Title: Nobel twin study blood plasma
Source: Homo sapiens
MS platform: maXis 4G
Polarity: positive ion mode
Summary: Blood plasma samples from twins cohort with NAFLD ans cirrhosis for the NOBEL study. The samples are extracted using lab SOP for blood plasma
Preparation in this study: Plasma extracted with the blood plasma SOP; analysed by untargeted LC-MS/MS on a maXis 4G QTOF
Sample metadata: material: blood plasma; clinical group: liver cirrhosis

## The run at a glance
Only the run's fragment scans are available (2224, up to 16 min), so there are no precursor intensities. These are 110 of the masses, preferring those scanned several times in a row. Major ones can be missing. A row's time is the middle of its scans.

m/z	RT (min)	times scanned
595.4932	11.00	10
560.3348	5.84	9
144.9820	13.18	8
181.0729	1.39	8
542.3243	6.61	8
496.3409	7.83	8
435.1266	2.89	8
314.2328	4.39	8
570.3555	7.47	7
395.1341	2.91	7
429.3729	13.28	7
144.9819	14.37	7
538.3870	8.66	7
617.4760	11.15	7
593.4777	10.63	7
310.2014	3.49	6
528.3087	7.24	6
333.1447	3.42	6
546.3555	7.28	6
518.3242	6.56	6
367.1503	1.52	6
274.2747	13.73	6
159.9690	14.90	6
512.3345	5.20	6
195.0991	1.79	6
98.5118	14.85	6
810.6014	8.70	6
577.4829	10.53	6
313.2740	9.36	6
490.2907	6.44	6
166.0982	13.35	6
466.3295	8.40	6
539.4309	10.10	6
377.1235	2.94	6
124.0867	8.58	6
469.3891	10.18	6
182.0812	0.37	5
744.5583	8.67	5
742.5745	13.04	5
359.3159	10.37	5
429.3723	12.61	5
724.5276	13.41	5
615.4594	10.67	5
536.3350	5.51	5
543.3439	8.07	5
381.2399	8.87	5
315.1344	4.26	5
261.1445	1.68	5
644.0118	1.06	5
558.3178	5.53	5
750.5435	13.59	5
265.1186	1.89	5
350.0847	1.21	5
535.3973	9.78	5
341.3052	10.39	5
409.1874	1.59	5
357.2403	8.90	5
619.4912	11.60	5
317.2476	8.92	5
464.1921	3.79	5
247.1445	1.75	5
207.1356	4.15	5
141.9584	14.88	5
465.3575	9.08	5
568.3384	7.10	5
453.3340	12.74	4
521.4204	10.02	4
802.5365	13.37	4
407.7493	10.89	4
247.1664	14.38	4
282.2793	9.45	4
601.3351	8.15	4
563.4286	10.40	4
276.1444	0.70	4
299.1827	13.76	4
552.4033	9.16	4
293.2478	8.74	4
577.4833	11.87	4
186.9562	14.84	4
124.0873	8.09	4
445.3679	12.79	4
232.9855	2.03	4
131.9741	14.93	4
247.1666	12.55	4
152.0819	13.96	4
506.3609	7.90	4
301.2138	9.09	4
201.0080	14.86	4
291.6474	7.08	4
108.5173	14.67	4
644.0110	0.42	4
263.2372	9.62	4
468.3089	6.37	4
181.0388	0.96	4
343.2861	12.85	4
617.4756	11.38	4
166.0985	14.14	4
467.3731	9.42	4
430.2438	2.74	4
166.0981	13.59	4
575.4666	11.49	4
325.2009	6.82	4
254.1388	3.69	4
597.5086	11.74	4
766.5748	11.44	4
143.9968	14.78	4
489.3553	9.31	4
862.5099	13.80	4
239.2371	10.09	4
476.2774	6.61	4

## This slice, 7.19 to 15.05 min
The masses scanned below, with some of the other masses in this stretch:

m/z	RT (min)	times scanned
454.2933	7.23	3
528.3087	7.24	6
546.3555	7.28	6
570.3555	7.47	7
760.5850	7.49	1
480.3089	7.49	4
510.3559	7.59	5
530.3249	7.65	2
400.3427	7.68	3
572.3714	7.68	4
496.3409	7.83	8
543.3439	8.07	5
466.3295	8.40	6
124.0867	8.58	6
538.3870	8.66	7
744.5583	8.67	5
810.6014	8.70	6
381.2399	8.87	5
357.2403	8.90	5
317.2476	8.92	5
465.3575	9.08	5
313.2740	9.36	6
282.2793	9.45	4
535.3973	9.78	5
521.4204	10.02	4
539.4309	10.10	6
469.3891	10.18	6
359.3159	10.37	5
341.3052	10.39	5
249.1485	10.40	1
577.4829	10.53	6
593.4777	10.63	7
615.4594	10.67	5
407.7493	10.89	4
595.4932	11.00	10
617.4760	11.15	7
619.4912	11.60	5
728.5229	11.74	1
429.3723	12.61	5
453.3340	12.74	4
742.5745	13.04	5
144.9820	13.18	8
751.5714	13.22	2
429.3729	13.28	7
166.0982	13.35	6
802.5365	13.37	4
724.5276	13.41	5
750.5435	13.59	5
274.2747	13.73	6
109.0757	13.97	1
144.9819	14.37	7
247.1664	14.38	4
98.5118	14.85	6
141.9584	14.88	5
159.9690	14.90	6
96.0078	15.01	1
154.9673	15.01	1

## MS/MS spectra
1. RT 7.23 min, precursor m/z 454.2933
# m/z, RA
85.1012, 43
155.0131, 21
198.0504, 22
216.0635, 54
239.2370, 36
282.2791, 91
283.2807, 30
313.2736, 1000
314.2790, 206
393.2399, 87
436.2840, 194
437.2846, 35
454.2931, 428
Fragments are those of a lysophosphatidylethanolamine. Mass fits LPE 16:0, C21H44NO7P, as [M+H]+.
Peak assignments:
  85.1012 C6H13+
  216.0635 C5H15NO6P+
  282.2791 C18H36NO+ (loss of C3H9O6P)
  313.2736 C19H37O3+ (loss of C2H8NO4P)
  393.2399 C19H38O6P+ (loss of C2H7NO)
  454.2931 precursor

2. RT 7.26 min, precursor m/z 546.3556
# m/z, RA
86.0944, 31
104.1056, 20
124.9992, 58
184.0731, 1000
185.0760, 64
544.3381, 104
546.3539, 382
Lipid: LPC 20:3 (C28H52NO7P, [M+H]+).
Peak assignments:
  124.9992 C2H6O4P+
  184.0731 C5H15NO4P+
  546.3539 precursor

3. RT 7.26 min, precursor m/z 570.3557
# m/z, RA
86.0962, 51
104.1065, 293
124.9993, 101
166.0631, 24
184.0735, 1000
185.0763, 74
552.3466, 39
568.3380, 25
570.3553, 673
Level 3: LPC 22:5 | C30H52NO7P | [M+H]+. The chain is known only by its carbons and double bonds.
Peak assignments:
  86.0962 C5H12N+
  104.1065 C5H14NO+
  124.9993 C2H6O4P+
  184.0735 C5H15NO4P+
  570.3553 precursor

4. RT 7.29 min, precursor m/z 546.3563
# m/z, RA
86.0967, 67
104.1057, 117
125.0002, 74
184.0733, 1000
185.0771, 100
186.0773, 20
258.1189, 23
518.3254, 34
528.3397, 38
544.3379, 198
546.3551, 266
Lipid: LPC 20:3 (C28H52NO7P, [M+H]+).
Peak assignments:
  86.0967 C5H12N+
  125.0002 C2H6O4P+
  184.0733 C5H15NO4P+
  546.3551 precursor

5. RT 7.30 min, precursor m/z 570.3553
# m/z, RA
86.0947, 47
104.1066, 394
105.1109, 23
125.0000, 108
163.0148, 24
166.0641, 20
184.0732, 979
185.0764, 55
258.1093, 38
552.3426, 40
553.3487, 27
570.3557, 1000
[M+H]+ of LPC 22:5, C30H52NO7P (rule-based lipid annotation). The chain is known only by its carbons and double bonds.
Peak assignments:
  104.1066 C5H14NO+
  125.0000 C2H6O4P+
  184.0732 C5H15NO4P+
  552.3426 C30H51NO6P+ (loss of H2O)
  570.3557 precursor

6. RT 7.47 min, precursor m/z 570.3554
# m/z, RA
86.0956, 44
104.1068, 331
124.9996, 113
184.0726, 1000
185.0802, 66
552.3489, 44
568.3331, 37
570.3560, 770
Lipid: LPC 22:5 (C30H52NO7P, [M+H]+).
Peak assignments:
  86.0956 C5H12N+
  104.1068 C5H14NO+
  124.9996 C2H6O4P+
  184.0726 C5H15NO4P+
  185.0802 C9H13O4+
  570.3560 precursor

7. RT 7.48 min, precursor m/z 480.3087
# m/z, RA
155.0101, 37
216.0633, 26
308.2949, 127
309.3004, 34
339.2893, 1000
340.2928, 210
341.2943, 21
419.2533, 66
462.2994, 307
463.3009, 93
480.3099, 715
[M+H]+ of LPE 18:1, C23H46NO7P (rule-based lipid annotation).
Peak assignments:
  308.2949 C20H38NO+ (loss of C3H9O6P)
  339.2893 C21H39O3+ (loss of C2H8NO4P)
  480.3099 precursor

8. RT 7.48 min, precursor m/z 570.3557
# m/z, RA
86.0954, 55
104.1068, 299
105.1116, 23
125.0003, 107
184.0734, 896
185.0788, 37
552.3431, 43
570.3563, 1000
Lipid: LPC 22:5 (C30H52NO7P, [M+H]+).
Peak assignments:
  86.0954 C5H12N+
  104.1068 C5H14NO+
  125.0003 C2H6O4P+
  184.0734 C5H15NO4P+
  552.3431 C30H51NO6P+ (loss of H2O)
  570.3563 precursor

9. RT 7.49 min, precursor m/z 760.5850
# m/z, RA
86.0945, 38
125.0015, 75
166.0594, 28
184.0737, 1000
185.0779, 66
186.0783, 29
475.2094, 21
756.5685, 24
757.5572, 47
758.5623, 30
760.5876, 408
PC 34:1, C42H82NO8P, [M+H]+; phosphatidylcholine by its class-specific fragments.
Peak assignments:
  184.0737 C5H15NO4P+
  760.5876 precursor

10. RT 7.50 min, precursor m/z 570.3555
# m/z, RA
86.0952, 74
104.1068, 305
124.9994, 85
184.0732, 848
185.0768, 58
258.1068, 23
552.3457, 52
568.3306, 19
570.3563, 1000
Fragments are those of a lysophosphatidylcholine. Mass fits LPC 22:5, C30H52NO7P, as [M+H]+.
Peak assignments:
  104.1068 C5H14NO+
  124.9994 C2H6O4P+
  184.0732 C5H15NO4P+
  552.3457 C30H51NO6P+ (loss of H2O)
  570.3563 precursor

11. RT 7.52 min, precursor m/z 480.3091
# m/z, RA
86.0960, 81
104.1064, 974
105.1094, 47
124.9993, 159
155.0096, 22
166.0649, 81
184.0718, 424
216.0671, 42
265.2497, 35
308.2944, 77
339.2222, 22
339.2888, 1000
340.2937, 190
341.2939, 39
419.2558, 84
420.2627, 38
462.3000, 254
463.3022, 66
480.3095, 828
Ion formula C23H47NO7P+; adduct and structure open. Class: Glycerophospholipids.
Peak assignments:
  86.0960 C5H12N+
  104.1064 C5H14NO+
  124.9993 C2H6O4P+
  166.0649 C12H8N+
  308.2944 C20H38NO+ (loss of C3H9O6P)
  339.2888 C21H39O3+ (loss of C2H8NO4P)
  419.2558 C21H40O6P+ (loss of C2H7NO)
  480.3095 precursor

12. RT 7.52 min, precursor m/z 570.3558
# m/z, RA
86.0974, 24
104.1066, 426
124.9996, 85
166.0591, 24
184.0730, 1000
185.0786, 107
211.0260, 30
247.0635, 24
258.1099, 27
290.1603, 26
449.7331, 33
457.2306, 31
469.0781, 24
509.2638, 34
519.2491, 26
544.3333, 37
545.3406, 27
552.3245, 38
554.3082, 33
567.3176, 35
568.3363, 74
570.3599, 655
Level 3: LPC 22:5 | C30H52NO7P | [M+H]+.
Peak assignments:
  104.1066 C5H14NO+
  124.9996 C2H6O4P+
  184.0730 C5H15NO4P+
  570.3599 precursor

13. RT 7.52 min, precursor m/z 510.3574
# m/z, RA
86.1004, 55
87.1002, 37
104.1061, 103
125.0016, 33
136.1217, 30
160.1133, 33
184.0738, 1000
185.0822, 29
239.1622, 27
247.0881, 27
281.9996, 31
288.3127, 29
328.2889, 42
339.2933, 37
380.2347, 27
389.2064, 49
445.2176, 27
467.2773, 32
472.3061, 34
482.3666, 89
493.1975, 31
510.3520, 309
[M+H]+ of LPC 17:0, C25H52NO7P (rule-based lipid annotation).
Peak assignments:
  104.1061 C5H14NO+
  184.0738 C5H15NO4P+
  510.3520 precursor

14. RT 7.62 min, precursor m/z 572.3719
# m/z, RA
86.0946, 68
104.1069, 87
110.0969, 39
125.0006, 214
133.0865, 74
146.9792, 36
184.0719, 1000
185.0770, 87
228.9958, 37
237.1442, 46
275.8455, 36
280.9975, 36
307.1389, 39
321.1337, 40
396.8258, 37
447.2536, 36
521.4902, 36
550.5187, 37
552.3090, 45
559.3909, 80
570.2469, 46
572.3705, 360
Ion formula C30H55NO7P+; adduct and structure open. Class: Glycerophospholipids.
Peak assignments:
  104.1069 C5H14NO+
  125.0006 C2H6O4P+
  572.3705 precursor

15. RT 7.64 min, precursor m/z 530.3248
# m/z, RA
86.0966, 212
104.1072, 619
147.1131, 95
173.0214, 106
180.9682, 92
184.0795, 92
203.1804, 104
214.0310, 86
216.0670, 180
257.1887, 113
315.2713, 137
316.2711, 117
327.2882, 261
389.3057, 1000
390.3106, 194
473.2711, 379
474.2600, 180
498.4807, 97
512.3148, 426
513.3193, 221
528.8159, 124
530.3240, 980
[M+H]+ of LPE 22:4, C27H48NO7P (rule-based lipid annotation).
Peak assignments:
  173.0214 C3H10O6P+
  257.1887 C18H25O+
  327.2882 C20H39O3+
  389.3057 C25H41O3+ (loss of C2H8NO4P)
  474.2600 C23H41NO7P+ (loss of C4H8)
  512.3148 C27H47NO6P+ (loss of H2O)
  513.3193 C27H48NO6P+•
  530.3240 precursor

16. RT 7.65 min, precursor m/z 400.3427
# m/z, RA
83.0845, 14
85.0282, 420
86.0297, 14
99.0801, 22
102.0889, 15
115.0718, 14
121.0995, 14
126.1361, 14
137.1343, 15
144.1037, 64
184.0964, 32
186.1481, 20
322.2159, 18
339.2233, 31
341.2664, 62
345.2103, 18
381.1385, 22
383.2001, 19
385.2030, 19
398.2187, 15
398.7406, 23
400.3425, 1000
Ion formula C23H46NO4+; adduct and structure open. Class: Fatty Acyls.
Peak assignments:
  85.0282 C4H5O2+
  99.0801 C6H11O+
  184.0964 C9H14NO3+
  186.1481 C10H20NO2+
  400.3425 precursor

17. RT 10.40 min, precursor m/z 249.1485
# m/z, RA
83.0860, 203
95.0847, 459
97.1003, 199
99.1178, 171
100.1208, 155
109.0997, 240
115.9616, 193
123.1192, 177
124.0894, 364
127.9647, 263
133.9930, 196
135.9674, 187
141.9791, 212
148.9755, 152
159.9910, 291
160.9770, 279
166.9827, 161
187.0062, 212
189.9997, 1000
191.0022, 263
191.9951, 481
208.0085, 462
Best ion formula, uncertain: C15H21O3+. Some main peaks are unassigned, so the spectrum may be mixed.

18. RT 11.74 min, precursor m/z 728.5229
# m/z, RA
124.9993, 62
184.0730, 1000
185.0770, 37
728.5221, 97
phosphatidylcholine; PC 32:3; C40H74NO8P; [M+H]+.
Peak assignments:
  124.9993 C2H6O4P+
  184.0730 C5H15NO4P+
  728.5221 precursor

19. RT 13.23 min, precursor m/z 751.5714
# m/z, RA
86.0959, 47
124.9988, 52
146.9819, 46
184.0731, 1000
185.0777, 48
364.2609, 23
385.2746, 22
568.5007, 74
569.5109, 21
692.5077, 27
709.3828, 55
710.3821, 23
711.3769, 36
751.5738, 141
Ion formula C41H81N2NaO6P+; adduct and structure open. Class: Sphingolipids. Another ion of the same compound would help confirm this.
Peak assignments:
  86.0959 C5H12N+
  146.9819 C2H5NaO4P+
  751.5738 precursor

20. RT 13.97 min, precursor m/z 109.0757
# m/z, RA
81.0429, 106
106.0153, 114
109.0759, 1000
Best ion formula, uncertain: C6H9N2+. Possibly formed in the source.

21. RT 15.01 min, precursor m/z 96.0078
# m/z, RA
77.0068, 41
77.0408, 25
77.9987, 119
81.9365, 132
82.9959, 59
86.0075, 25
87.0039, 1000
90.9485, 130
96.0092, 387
Best ion formula, uncertain: C4H2NO2+. Possibly formed in the source. Some main peaks are unassigned, so the spectrum may be mixed.

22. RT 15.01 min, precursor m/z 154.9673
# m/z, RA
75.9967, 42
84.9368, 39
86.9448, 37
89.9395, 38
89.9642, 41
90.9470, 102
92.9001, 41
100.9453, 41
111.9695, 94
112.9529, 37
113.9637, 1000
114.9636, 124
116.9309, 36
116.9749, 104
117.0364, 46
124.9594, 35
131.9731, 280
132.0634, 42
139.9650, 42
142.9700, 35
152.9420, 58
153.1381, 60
Reads as inorganic or metal-containing ion.

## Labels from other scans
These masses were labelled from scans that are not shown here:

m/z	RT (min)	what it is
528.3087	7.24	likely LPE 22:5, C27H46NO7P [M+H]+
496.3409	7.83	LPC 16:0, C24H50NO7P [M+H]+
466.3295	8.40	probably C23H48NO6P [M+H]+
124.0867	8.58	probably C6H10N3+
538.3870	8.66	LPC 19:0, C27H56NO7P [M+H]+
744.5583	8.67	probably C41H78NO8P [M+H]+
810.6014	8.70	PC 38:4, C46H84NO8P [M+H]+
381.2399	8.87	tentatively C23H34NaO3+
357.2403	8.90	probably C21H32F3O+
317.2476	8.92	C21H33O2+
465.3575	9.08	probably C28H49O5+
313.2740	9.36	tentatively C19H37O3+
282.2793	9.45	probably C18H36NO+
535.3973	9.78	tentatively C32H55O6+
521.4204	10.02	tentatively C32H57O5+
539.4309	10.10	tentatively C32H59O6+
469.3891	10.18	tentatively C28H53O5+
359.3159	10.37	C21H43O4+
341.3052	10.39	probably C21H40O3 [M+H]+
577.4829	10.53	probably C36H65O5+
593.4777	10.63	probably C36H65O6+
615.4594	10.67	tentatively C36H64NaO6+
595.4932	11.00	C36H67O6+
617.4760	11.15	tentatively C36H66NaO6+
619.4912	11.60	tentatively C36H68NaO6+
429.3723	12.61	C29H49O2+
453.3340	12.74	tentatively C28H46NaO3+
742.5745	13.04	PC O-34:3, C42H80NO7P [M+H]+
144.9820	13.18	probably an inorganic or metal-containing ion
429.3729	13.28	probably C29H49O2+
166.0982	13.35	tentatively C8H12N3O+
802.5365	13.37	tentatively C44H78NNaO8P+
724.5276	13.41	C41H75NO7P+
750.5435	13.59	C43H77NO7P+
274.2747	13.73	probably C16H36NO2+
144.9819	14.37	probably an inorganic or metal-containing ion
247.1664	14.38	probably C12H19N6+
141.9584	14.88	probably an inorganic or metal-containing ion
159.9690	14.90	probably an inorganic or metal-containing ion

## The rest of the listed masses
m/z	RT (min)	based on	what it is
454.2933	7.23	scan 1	LPE 16:0, C21H44NO7P [M+H]+
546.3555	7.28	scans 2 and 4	LPC 20:3, C28H52NO7P [M+H]+
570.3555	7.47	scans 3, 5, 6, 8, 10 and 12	LPC 22:5, C30H52NO7P [M+H]+
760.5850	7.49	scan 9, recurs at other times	PC 34:1, C42H82NO8P [M+H]+ (perhaps background, or a peak's tail)
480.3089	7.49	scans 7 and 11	LPE 18:1, C23H46NO7P [M+H]+
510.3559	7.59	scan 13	LPC 17:0, C25H52NO7P [M+H]+
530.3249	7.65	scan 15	LPE 22:4, C27H48NO7P [M+H]+
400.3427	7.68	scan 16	C23H46NO4+
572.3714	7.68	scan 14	C30H55NO7P+
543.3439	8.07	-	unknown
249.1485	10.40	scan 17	tentatively C15H21O3+ (the spectrum may be mixed)
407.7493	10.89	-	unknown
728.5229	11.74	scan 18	PC 32:3, C40H74NO8P [M+H]+
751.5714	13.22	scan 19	probably C41H81N2NaO6P+
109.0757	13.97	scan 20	tentatively C6H9N2+
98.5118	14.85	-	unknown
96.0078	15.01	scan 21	tentatively C4H2NO2+ (the spectrum may be mixed)
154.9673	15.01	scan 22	probably an inorganic or metal-containing ion